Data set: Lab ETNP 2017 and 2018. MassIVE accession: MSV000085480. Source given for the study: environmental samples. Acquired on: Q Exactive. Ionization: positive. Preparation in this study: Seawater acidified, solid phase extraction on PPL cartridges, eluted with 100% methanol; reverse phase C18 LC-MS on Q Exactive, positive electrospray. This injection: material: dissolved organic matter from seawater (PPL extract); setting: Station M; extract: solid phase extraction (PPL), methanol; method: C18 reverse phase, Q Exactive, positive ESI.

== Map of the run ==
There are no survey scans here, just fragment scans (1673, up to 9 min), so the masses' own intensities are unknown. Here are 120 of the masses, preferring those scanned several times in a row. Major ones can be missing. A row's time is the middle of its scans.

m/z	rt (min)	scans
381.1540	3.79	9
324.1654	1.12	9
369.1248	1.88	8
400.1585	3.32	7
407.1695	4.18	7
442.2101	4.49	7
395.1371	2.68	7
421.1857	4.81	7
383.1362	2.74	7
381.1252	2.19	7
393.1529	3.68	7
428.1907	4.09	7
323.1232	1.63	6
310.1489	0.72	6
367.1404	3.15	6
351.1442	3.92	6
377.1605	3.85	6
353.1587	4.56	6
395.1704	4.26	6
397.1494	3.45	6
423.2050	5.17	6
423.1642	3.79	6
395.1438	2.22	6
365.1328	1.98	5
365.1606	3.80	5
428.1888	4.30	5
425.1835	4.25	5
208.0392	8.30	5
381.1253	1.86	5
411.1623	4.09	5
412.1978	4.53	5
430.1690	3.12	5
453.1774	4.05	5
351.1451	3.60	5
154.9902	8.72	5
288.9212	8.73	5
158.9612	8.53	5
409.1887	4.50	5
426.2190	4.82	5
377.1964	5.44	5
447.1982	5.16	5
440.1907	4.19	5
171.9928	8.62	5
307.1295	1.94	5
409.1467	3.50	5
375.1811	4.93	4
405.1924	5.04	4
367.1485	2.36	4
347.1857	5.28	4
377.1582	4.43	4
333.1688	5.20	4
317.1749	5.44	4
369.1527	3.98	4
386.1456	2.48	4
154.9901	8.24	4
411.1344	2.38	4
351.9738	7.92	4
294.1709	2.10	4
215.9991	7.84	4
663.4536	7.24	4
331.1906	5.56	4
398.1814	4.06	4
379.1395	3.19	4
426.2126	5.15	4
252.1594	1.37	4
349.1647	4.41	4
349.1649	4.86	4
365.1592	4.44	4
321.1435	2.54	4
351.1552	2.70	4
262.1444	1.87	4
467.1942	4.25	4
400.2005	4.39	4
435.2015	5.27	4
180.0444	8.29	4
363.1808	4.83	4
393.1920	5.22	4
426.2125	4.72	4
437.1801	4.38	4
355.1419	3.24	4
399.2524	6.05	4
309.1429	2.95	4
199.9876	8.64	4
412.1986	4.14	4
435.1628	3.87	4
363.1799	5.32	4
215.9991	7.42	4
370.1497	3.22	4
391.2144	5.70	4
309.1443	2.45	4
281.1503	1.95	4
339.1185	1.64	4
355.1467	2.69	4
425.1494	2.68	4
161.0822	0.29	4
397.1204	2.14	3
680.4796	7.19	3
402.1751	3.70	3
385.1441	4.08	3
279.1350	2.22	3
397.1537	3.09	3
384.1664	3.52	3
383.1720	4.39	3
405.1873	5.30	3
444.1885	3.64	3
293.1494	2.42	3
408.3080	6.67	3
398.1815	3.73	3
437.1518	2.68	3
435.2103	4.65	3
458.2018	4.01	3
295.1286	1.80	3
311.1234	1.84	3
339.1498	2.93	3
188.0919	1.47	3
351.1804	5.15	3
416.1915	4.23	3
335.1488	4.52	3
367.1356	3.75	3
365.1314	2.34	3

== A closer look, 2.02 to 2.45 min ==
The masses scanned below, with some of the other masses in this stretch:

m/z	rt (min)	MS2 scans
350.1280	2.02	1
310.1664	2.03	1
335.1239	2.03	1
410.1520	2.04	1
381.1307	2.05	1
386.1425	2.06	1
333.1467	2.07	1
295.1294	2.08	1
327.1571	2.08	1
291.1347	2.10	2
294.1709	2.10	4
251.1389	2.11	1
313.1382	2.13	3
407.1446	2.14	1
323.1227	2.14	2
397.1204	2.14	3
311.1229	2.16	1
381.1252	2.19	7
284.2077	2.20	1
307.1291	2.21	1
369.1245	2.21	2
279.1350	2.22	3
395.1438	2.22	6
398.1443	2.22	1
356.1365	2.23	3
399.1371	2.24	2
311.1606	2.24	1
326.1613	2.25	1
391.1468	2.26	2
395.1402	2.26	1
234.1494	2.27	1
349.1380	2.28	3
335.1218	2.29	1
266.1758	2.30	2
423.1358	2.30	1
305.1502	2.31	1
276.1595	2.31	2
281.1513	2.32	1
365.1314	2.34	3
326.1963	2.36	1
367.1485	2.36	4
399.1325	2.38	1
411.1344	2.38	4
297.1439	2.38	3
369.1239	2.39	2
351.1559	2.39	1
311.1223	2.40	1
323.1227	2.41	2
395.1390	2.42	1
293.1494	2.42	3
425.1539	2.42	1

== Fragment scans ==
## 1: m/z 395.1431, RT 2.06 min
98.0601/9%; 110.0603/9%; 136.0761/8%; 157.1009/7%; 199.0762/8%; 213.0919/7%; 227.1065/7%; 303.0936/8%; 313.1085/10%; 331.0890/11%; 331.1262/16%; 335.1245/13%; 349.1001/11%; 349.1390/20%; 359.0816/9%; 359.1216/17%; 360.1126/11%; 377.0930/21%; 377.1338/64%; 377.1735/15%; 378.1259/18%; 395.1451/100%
Losses from the precursor: H2O to 377.1338, 2 H2O to 359.1216, CH2O2 to 349.1390, CH2O2 + H2O to 331.1262. By mass alone: 157.1009 C12H13+, 136.0761 C8H10NO+, 110.0603 C6H8NO+, 98.0601 C5H8NO+.

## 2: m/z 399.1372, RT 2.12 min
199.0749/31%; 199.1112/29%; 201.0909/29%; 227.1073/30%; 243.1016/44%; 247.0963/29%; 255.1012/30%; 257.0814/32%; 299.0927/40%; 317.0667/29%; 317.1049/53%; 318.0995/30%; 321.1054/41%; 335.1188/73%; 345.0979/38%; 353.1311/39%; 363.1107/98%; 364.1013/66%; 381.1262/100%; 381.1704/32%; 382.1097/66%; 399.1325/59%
Losses from the precursor: NH3 to 382.1097, H2O to 381.1262, H2O + NH3 to 364.1013, CH2O2 to 353.1311.

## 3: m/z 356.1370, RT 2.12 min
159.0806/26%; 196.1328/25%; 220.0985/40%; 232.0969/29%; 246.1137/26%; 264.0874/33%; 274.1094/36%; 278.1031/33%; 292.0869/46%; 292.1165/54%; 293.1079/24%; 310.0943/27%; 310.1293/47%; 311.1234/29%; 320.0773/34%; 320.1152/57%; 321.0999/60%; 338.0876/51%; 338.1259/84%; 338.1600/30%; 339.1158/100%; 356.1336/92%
Losses from the precursor: H2O to 338.1259, H2O + NH3 to 321.0999, 2 H2O to 320.1152, C2H6O to 310.0943.

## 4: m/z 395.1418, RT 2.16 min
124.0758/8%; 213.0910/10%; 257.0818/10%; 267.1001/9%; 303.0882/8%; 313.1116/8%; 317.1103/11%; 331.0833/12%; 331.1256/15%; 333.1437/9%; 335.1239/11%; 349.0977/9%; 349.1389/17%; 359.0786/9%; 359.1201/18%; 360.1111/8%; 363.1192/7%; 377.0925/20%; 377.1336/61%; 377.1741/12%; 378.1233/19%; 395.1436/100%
Losses from the precursor: 2 H2O to 359.1201, CH2O2 + H2O to 331.1256. By mass alone: 124.0758 C7H10NO+.

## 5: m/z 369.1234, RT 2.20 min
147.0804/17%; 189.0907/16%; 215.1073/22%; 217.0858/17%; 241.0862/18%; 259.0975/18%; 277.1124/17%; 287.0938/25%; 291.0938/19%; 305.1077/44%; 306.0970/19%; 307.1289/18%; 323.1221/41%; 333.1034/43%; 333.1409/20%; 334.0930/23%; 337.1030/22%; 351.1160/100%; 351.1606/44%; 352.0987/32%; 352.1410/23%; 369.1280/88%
Losses from the precursor: 2 H2O to 333.1034, CH2O2 + H2O to 305.1077.

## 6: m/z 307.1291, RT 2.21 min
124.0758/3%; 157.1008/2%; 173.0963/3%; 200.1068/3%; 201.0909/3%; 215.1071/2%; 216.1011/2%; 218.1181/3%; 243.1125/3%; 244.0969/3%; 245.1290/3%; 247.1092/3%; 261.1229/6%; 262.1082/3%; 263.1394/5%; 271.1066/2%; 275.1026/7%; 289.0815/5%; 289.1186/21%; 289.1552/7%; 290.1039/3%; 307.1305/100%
Tentative composition C15H19N2O5+. Estimated probability 0.85.
Fragment ions: 124.0758 C7H10NO+ loss of C8H9NO4; 157.1008 C12H13+ loss of C3H6N2O5; 173.0963 C12H13O+ loss of C3H6N2O4; 200.1068 C13H14NO+ loss of C2H5NO4; 201.0909 C13H13O2+ loss of C2H6N2O3; 215.1071 C14H15O2+ loss of CH4N2O3; 216.1011 C13H14NO2+ loss of C2H5NO3; 218.1181 C13H16NO2+ loss of C2H3NO3; 243.1125 C14H15N2O2+ loss of CH2O2 + H2O; 244.0969 C14H14NO3+ loss of CH5NO2; 245.1290 C14H17N2O2+ loss of CH2O3; 261.1229 C14H17N2O3+ loss of CH2O2; 262.1082 C14H16NO4+ loss of CH3NO; 263.1394 C14H19N2O3+ loss of CO2; 275.1026 C14H15N2O4+ loss of CH4O; 289.1186 C15H17N2O4+ loss of H2O; 307.1305 C15H19N2O5+ (precursor)

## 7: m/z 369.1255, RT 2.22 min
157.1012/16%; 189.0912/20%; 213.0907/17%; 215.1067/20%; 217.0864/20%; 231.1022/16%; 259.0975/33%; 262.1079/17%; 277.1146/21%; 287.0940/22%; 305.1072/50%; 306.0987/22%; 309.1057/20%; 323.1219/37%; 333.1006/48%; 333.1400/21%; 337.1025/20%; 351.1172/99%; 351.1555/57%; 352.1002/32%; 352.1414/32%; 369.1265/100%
Likely metal adduct ion. Estimated probability 0.52.

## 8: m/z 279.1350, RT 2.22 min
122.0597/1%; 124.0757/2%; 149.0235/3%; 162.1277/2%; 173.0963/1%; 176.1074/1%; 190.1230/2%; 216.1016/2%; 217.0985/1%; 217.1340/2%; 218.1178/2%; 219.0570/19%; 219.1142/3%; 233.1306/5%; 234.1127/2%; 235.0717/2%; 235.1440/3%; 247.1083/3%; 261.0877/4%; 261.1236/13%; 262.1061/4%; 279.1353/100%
Losses from the precursor: H2O to 261.1236, CH4O to 247.1083, CH2O2 to 233.1306, C2H4O2 to 219.1142. By mass alone: 162.1277 C11H16N+, 124.0757 C7H10NO+, 122.0597 C7H8NO+.

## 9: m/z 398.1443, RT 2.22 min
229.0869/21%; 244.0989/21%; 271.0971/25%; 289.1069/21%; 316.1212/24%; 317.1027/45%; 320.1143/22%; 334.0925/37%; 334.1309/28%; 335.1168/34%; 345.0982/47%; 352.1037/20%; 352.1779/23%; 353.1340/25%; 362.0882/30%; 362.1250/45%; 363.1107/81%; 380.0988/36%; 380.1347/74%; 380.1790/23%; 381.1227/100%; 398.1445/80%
Composition C18H24NO9+; not identified further.

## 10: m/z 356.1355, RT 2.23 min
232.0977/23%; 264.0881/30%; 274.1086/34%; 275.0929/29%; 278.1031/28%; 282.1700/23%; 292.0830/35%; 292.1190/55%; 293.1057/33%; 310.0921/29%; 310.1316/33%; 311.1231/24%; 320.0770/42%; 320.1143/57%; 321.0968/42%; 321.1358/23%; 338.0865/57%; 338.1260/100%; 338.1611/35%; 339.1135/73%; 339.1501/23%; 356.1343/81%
Losses from the precursor: H2O to 338.1260, 2 H2O to 320.1143, CH2O2 + H2O to 292.1190.

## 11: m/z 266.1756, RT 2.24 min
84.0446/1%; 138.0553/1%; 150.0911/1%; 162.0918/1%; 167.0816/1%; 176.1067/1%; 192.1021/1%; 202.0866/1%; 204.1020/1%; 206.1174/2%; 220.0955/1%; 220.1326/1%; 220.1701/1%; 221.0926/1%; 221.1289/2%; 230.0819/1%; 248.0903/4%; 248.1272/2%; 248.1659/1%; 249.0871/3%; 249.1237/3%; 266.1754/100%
Composition C15H24NO3+; not identified further.

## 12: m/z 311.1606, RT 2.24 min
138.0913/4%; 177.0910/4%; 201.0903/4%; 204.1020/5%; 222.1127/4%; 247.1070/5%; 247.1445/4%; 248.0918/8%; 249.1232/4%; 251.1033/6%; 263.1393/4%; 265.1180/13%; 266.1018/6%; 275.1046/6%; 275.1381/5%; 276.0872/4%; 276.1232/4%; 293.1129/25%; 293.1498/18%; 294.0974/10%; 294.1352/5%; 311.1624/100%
Losses from the precursor: NH3 to 294.1352, H2O to 293.1498, C2H7N to 266.1018, C2H6O to 265.1180. By mass alone: 138.0913 C8H12NO+.

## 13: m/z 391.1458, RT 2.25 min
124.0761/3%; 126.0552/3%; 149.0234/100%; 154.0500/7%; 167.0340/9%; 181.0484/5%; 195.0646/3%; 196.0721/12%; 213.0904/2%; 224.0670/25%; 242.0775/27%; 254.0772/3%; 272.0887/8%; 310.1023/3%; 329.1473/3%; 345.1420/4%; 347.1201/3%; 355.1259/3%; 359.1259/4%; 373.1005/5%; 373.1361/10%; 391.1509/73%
Losses from the precursor: H2O to 373.1361. Ranked ion formulas (unconfirmed): C14H23N4O9+, score 0.74. If right, neutral C14H22N4O9, [M+H]+. Assuming C14H23N4O9+: fragment formulas: 373.1361 C14H21N4O8+, 272.0887 C10H14N3O6+, 242.0775 C9H12N3O5+, 224.0670 C9H10N3O4+, 196.0721 C8H10N3O3+, 167.0340 C8H7O4+, 154.0500 C7H8NO3+, 149.0234 C8H5O3+.

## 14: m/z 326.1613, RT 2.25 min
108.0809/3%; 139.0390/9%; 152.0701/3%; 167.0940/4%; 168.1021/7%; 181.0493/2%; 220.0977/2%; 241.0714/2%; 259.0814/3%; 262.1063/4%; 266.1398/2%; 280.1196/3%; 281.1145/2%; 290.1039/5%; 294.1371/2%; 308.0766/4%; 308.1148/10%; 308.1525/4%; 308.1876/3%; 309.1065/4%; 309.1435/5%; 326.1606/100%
Losses from the precursor: C2H6O to 280.1196, C2H4O2 to 266.1398. By mass alone: 139.0390 C7H7O3+, 108.0809 C7H10N+.

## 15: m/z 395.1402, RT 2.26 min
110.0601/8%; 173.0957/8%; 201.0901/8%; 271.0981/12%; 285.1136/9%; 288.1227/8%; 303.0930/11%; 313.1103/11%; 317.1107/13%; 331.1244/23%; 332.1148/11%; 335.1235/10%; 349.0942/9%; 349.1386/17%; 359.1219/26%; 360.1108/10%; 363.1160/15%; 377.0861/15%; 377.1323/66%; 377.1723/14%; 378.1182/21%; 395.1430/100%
Losses from the precursor: CH2O2 + H2O to 331.1244. By mass alone: 110.0601 C6H8NO+.

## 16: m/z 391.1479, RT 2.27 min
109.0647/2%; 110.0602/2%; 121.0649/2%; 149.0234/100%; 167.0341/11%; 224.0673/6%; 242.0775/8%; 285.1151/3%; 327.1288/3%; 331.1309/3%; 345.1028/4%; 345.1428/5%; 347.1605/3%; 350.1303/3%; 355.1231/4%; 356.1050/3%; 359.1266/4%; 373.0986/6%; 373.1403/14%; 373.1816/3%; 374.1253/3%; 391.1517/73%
No annotation.

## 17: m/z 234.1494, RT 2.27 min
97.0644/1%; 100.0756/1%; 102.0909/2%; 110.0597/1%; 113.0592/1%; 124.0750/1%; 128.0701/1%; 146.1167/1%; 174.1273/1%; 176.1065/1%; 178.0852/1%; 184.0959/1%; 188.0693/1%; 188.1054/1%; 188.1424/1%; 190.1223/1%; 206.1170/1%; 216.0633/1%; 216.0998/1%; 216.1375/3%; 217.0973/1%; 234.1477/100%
Tentative composition C14H20NO2+. Estimated probability 0.66.
Fragment ions: 97.0644 C6H9O+ loss of C8H11NO; 100.0756 C5H10NO+ loss of C9H10O; 102.0909 C5H12NO+ loss of C9H8O; 110.0597 C6H8NO+ loss of C8H12O; 113.0592 C6H9O2+ loss of C8H11N; 124.0750 C7H10NO+ loss of C7H10O; 128.0701 C6H10NO2+ loss of C8H10; 146.1167 C7H16NO2+ loss of C7H4; 174.1273 C12H16N+ loss of C2H4O2; 176.1065 C11H14NO+ loss of C3H6O; 188.1424 C13H18N+ loss of CH2O2; 190.1223 C12H16NO+ loss of C2H4O; 206.1170 C12H16NO2+ loss of C2H4; 216.1375 C14H18NO+ loss of H2O; 234.1477 C14H20NO2+ (precursor)

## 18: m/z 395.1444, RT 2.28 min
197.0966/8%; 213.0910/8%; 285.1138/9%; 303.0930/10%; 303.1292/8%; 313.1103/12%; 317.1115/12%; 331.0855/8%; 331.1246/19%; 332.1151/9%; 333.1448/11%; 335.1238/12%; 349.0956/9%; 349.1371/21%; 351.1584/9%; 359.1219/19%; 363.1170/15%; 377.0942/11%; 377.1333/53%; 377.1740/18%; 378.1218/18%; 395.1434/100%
Tentative composition C18H23N2O8+. A better scan would help confirm this.

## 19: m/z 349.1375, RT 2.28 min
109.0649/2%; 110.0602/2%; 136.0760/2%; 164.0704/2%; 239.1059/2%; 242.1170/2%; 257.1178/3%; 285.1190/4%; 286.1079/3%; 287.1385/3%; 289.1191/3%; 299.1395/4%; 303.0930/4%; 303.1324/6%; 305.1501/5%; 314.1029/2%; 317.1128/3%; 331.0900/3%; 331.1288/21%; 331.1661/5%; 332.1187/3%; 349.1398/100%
Losses from the precursor: CH2O2 to 303.1324. By mass alone: 136.0760 C8H10NO+, 110.0602 C6H8NO+, 109.0649 C7H9O+.

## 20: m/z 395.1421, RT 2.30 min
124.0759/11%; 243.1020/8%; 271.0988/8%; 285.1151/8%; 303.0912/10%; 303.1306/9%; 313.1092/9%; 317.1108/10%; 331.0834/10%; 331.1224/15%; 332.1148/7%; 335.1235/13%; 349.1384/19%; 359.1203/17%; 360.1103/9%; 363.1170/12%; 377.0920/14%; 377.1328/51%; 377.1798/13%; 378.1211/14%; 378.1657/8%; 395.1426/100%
Losses from the precursor: H2O to 377.1328, CH4O to 363.1170, 2 H2O to 359.1203. By mass alone: 124.0759 C7H10NO+.

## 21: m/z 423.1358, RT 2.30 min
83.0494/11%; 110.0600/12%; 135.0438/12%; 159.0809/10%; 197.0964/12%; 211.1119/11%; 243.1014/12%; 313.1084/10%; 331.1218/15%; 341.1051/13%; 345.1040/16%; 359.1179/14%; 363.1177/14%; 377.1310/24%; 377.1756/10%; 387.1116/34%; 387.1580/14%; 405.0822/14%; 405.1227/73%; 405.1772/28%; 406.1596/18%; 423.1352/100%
Tentative composition C23H20FN2O5+. A better scan would help confirm this. Estimated probability 0.68.
Fragment ions: 83.0494 C5H7O+; 110.0600 C6H8NO+; 135.0438 C8H7O2+; 211.1119 C15H15O+; 243.1014 C15H15O3+ loss of C8H5FN2O2; 345.1040 C21H14FN2O2+ loss of C2H6O3; 359.1179 C22H16FN2O2+ loss of CH2O2 + H2O; 377.1310 C22H18FN2O3+ loss of CH2O2; 387.1116 C23H17NO5+•; 423.1352 C23H20FN2O5+ (precursor)

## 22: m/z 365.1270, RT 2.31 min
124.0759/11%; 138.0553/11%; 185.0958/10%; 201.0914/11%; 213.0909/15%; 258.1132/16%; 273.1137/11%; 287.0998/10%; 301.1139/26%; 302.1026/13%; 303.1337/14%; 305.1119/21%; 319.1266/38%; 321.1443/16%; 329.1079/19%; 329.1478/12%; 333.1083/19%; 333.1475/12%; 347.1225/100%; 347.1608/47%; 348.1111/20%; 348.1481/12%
By mass alone: 138.0553 C7H8NO2+, 124.0759 C7H10NO+.

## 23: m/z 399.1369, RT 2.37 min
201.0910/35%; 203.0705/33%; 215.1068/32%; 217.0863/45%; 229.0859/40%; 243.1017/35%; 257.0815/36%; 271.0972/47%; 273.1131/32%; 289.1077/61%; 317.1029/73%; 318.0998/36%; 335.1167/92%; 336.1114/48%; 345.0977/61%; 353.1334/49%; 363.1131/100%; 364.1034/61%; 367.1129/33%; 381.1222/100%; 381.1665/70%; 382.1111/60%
Reads as calcium adduct ion (CaC17H29NO5S+). Estimated probability 0.50.

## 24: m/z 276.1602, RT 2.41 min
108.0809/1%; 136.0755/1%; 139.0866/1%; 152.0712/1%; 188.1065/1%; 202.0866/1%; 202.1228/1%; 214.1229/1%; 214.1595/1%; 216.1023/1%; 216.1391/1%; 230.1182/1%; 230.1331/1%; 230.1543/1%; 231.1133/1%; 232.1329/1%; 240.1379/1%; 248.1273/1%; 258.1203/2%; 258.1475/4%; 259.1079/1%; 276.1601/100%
Composition C16H22NO3+; not identified further. Estimated probability 1.00.
Chance of each structure for C16H21NO3 [M+H]+: 11% O=C1CC2=C(CCCN3CCC4=CCC(O)CC423)CO1; 5% Annotine, CC12CC34C5CCCN3CC=CC4(O)C1CC5OC2=O; 5% Annotinine, CC1CC23C4CCCN2CC2OC2C13C1CC4OC1=O; 79% other
Fragment ions: 108.0809 C7H10N+ loss of C9H12O3; 136.0755 C8H10NO+ loss of C8H12O2; 152.0712 C8H10NO2+ loss of C8H12O; 188.1065 C12H14NO+ loss of C4H8O2; 202.0866 C12H12NO2+ loss of C4H10O; 202.1228 C13H16NO+ loss of C3H6O2; 214.1229 C14H16NO+ loss of C2H6O2; 214.1595 C15H20N+ loss of CH2O3; 216.1023 C13H14NO2+ loss of C3H8O; 216.1391 C14H18NO+ loss of C2H4O2; 230.1182 C14H16NO2+ loss of C2H6O; 230.1543 C15H20NO+ loss of CH2O2; 232.1329 C14H18NO2+ loss of C2H4O; 240.1379 C16H18NO+ loss of 2 H2O; 248.1273 C14H18NO3+ loss of C2H4; 276.1601 C16H22NO3+ (precursor)

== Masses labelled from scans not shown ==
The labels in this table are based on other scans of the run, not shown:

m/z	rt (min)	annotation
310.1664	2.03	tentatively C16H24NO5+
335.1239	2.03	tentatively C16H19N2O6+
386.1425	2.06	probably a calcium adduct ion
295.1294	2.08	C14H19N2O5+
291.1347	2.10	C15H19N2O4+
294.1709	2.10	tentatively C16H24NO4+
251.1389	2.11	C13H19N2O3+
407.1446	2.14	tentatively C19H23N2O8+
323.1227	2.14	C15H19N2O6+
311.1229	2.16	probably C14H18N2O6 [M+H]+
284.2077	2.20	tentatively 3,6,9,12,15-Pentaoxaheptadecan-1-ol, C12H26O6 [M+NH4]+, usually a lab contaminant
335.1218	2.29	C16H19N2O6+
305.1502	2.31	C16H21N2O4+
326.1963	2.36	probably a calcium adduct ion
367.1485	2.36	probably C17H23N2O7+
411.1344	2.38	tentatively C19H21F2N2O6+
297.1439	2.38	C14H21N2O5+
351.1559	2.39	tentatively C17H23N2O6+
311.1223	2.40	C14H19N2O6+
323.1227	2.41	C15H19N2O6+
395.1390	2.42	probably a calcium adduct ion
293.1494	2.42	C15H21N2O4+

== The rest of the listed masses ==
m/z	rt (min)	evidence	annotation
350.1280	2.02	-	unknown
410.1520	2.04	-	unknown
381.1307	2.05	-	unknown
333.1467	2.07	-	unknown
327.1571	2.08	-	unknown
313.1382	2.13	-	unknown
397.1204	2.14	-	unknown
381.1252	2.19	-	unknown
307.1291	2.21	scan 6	tentatively C15H19N2O5+
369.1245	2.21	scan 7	probably a metal adduct ion
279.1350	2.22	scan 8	unknown
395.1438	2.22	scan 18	tentatively C18H23N2O8+
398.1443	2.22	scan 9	probably C18H24NO9+
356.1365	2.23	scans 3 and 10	unknown
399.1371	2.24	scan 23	probably a calcium adduct ion
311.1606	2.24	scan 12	unknown
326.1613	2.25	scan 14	unknown
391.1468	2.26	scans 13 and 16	unknown
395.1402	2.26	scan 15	unknown
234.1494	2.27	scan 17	tentatively C14H20NO2+
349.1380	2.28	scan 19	unknown
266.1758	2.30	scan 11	probably C15H24NO3+
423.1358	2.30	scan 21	tentatively C23H20FN2O5+
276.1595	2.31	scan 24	C16H22NO3+
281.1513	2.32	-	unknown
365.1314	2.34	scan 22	unknown
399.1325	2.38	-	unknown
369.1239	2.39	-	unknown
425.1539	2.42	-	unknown